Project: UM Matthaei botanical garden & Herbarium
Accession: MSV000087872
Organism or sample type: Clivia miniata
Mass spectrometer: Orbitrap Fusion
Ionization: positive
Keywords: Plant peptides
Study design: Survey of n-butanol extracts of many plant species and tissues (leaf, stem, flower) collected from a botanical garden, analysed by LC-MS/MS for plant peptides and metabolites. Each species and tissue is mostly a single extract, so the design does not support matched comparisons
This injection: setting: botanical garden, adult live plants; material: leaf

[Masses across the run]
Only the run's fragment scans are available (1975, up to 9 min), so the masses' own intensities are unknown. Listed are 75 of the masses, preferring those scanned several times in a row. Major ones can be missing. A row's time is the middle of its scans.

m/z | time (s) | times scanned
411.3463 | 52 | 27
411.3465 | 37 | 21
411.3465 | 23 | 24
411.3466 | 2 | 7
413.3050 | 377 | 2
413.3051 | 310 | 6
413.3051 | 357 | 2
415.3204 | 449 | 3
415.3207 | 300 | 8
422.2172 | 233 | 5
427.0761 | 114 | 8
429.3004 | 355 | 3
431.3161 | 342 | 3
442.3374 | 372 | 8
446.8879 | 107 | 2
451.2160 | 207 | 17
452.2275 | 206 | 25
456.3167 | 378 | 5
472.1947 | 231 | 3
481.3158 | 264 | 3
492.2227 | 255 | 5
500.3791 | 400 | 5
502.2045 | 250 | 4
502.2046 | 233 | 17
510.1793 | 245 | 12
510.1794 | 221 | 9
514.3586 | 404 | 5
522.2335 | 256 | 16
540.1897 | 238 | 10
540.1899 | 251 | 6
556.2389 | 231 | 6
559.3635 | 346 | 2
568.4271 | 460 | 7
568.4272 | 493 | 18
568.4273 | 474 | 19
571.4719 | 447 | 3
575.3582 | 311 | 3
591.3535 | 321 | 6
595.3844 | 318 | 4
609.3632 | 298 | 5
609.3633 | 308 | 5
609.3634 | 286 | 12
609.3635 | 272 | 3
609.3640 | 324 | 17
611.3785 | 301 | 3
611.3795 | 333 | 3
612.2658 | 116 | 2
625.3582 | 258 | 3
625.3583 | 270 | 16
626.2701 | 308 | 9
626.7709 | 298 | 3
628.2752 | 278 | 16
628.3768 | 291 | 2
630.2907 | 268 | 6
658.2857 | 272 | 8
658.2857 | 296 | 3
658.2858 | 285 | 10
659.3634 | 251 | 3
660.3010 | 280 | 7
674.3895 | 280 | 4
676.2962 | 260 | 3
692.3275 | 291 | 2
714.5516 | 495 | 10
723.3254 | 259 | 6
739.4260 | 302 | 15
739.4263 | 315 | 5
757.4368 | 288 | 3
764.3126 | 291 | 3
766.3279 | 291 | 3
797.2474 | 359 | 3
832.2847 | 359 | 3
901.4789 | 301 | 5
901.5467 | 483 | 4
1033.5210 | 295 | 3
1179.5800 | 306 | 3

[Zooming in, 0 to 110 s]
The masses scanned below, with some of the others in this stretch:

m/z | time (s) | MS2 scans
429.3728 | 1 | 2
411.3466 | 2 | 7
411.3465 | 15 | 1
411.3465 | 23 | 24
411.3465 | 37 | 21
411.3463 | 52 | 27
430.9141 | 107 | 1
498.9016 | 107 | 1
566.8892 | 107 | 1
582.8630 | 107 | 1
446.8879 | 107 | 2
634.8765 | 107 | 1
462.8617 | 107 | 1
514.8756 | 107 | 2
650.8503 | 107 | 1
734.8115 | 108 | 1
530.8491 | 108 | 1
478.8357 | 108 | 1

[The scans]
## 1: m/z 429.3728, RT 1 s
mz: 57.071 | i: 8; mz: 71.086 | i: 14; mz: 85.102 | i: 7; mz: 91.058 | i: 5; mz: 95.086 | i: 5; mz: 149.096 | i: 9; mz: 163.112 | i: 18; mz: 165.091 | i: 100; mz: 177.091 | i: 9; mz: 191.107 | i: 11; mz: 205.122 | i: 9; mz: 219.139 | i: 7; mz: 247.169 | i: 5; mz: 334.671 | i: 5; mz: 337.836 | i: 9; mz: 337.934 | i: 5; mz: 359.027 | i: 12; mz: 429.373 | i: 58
Composition C29H49O2+; not identified further. Likely class: Prenol lipids.
Peak assignments: 57.071 C4H9+; 71.086 C5H11+; 85.102 C6H13+; 95.086 C7H11+; 149.096 C10H13O+; 163.112 C11H15O+; 165.091 C10H13O2+; 177.091 C11H13O2+; 191.107 C12H15O2+; 205.122 C13H17O2+; 219.139 C14H19O2+; 247.169 C16H23O2+; 429.373 C29H49O2+ (precursor)
Chance of each structure: Cc1c(C)c2c(c(C)c1O)C=CC(C)(CCCC(C)CCCC(C)CCCC(C)C)O2 as [M+H]+ (0.12); Tocopherylquinone, CC1=C(C)C(=O)C(CCC(C)(O)CCCC(C)CCCC(C)CCCC(C)C)=C(C)C1=O as [M+H-H2O]+ (0.09); Cc1c(C)c2c(c(C)c1O)CCC(C)(CCCC(C)CCCC(C)CCCC(C)(C)O)O2 as [M+H-H2O]+ (0.04); 13-hydroxy-alpha-tocopherol, Cc1c(C)c2c(c(C)c1O)CCC(C)(CCCC(C)CCCC(C)CCCC(C)CO)O2 as [M+H-H2O]+ (0.03); something else (0.72)

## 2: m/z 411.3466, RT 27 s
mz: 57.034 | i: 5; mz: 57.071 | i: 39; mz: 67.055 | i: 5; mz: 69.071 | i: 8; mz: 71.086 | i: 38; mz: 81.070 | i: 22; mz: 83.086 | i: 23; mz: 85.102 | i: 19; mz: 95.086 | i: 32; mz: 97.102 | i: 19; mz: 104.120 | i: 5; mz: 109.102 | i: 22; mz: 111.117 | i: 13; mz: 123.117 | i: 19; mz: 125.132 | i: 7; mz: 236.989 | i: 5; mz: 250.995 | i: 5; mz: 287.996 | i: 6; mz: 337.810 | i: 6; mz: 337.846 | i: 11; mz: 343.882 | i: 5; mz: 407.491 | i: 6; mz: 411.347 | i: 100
Ion formula probably C25H47O4+.
Peak assignments: 57.034 C3H5O+; 57.071 C4H9+; 67.055 C5H7+; 69.071 C5H9+; 71.086 C5H11+; 81.070 C6H9+; 83.086 C6H11+; 85.102 C6H13+; 95.086 C7H11+; 97.102 C7H13+; 109.102 C8H13+; 111.117 C8H15+; 123.117 C9H15+; 125.132 C9H17+; 411.347 C25H47O4+ (precursor)

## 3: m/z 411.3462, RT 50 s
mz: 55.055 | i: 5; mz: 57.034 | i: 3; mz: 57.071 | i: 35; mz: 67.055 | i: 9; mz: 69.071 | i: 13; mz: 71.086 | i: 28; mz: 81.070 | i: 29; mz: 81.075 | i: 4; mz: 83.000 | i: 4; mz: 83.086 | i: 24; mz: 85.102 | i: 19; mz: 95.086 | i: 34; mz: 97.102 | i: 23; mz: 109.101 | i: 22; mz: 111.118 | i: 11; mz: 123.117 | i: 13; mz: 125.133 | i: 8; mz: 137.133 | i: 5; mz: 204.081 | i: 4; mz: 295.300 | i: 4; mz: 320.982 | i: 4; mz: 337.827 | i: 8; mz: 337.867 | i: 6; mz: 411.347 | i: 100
Ion formula probably C25H47O4+.
Peak assignments: 55.055 C4H7+; 57.034 C3H5O+; 57.071 C4H9+; 67.055 C5H7+; 69.071 C5H9+; 71.086 C5H11+; 81.070 C6H9+; 83.086 C6H11+; 85.102 C6H13+; 95.086 C7H11+; 97.102 C7H13+; 109.101 C8H13+; 111.118 C8H15+; 123.117 C9H15+; 125.133 C9H17+; 137.133 C10H17+; 295.300 C20H39O+; 411.347 C25H47O4+ (precursor)

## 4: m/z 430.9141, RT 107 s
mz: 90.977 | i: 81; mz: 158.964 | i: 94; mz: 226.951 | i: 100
Reads as salt cluster ion.

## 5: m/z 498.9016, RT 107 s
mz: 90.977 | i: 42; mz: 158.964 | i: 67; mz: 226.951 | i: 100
Reads as salt cluster ion.

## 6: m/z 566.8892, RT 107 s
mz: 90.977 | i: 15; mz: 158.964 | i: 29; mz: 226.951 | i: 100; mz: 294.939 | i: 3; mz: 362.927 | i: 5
Reads as salt cluster ion.

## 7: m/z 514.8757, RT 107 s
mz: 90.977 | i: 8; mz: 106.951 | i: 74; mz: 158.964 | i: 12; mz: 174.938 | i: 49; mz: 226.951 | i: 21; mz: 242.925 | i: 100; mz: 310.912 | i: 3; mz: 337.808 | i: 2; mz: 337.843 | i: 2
Reads as inorganic or metal-containing ion.

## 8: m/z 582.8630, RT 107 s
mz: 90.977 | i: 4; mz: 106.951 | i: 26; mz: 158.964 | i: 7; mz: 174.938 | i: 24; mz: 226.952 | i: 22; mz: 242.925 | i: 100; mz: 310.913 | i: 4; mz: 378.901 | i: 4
Reads as inorganic or metal-containing ion.

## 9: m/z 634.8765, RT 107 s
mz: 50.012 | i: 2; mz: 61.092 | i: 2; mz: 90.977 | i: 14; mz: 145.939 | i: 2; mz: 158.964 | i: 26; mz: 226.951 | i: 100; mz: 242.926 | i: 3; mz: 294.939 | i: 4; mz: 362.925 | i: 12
Reads as salt cluster ion.

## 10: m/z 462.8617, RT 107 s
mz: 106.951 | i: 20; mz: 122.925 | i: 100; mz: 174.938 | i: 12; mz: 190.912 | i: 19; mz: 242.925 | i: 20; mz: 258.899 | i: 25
Reads as inorganic or metal-containing ion.

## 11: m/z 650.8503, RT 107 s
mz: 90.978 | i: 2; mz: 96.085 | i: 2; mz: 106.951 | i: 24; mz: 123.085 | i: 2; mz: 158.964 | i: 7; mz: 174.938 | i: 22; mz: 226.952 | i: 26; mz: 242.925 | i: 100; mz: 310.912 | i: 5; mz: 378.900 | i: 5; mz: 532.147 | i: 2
Reads as inorganic or metal-containing ion.

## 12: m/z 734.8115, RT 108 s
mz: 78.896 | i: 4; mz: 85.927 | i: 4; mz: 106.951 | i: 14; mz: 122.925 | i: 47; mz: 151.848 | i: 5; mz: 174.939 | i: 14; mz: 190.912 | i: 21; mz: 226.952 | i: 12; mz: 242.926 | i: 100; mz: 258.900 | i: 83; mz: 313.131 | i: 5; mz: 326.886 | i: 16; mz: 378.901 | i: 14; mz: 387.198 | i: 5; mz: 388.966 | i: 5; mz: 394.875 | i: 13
Reads as salt cluster ion (C10O10F15Na4K2+).

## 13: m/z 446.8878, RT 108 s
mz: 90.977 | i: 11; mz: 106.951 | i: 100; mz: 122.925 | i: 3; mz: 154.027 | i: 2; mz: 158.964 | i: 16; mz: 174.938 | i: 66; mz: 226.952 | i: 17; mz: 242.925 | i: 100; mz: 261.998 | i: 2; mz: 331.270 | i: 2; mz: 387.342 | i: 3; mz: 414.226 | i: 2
Reads as inorganic or metal-containing ion.

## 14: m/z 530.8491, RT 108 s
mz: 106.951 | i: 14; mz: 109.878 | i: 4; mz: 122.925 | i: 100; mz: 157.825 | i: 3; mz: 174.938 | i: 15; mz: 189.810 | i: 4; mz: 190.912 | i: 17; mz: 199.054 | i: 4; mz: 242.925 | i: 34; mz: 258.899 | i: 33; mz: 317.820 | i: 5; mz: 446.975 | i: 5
Reads as inorganic or metal-containing ion.

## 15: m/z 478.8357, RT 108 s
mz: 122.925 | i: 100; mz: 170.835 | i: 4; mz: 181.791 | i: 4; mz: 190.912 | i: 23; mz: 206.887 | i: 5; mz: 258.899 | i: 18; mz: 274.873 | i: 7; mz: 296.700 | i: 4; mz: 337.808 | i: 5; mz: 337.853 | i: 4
Reads as inorganic or metal-containing ion.

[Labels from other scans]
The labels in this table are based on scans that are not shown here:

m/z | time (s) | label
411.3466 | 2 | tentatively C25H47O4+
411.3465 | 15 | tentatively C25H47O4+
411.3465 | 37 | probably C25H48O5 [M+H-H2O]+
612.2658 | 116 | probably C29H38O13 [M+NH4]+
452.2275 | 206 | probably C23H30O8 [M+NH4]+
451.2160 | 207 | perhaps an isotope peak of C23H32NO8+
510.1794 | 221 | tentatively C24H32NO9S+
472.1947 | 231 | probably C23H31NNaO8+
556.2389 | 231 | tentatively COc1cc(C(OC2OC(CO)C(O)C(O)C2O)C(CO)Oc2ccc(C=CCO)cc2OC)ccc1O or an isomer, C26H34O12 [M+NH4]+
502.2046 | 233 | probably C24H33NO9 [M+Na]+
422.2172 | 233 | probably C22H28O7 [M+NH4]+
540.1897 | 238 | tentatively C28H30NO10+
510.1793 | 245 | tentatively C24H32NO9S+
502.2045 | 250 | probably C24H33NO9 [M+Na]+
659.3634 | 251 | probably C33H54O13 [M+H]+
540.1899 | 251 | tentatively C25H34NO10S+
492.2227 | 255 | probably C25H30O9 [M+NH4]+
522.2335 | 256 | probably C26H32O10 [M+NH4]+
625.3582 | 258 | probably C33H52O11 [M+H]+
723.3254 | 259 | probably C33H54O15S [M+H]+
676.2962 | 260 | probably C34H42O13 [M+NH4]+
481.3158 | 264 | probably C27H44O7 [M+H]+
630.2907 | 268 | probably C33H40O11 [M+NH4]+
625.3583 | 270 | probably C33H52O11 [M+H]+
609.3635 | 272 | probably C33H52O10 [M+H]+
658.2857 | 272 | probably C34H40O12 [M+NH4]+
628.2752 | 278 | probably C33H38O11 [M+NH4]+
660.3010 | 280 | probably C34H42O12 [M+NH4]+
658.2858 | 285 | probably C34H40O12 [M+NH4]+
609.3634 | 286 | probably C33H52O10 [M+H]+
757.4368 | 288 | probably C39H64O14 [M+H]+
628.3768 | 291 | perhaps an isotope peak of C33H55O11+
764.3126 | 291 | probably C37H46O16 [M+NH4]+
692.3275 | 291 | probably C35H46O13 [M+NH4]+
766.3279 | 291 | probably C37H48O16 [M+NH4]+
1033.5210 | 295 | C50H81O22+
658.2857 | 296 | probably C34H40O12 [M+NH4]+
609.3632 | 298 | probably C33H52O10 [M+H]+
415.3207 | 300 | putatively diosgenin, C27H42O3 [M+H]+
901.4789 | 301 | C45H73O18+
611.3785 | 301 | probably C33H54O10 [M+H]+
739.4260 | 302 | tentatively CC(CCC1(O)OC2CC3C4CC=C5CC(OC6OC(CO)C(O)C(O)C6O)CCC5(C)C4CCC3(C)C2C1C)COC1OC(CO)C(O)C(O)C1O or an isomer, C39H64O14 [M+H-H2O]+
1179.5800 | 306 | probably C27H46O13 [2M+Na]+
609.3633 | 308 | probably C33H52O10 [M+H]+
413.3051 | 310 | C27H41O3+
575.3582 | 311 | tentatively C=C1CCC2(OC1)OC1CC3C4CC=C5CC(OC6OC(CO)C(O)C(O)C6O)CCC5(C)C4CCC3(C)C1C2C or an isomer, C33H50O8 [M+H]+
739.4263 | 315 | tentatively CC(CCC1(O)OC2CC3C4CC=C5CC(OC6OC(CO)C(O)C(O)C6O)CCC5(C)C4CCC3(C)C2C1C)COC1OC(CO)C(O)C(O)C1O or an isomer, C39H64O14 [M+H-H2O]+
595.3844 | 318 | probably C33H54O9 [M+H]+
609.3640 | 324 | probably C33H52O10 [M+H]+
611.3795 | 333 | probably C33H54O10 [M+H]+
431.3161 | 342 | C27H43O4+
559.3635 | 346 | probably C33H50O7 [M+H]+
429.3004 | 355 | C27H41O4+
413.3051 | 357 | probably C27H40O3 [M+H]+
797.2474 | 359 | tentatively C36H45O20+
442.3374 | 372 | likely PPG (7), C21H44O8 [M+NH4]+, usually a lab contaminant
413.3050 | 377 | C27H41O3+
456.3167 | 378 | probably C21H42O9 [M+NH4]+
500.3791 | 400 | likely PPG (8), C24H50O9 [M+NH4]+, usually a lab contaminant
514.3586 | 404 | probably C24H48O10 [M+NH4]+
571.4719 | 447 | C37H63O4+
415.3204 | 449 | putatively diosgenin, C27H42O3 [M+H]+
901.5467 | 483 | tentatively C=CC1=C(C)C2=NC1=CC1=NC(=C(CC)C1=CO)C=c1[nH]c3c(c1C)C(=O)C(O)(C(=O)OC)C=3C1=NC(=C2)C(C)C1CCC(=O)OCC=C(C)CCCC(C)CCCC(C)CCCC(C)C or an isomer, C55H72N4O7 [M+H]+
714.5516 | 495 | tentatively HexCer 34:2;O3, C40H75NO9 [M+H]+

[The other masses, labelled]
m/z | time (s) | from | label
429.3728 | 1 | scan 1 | C29H49O2+
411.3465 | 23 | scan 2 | tentatively C25H47O4+
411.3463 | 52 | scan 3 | tentatively C25H47O4+
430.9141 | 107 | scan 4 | probably a salt cluster ion
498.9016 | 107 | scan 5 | probably a salt cluster ion
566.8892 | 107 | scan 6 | probably a salt cluster ion
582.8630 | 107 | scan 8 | probably an inorganic or metal-containing ion
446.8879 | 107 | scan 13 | probably an inorganic or metal-containing ion
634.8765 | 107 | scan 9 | probably a salt cluster ion
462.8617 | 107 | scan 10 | probably an inorganic or metal-containing ion
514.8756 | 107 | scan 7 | probably an inorganic or metal-containing ion
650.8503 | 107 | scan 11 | probably an inorganic or metal-containing ion
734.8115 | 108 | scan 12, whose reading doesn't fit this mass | unlabelled
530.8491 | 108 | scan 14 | probably an inorganic or metal-containing ion
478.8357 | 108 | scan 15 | probably an inorganic or metal-containing ion
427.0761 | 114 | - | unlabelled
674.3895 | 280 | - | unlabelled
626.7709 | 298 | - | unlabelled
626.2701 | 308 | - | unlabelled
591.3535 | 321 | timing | probably [M+H-H2O]+ of the molecule that gives 609.3640 (C33H52O10)
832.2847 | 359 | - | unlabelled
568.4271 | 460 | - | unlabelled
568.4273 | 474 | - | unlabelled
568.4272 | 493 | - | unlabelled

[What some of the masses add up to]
- At 324 s, 2 masses probably come from one molecule, C33H52O10: 609.3640 [M+H]+ and 591.3535 [M+H-H2O]+.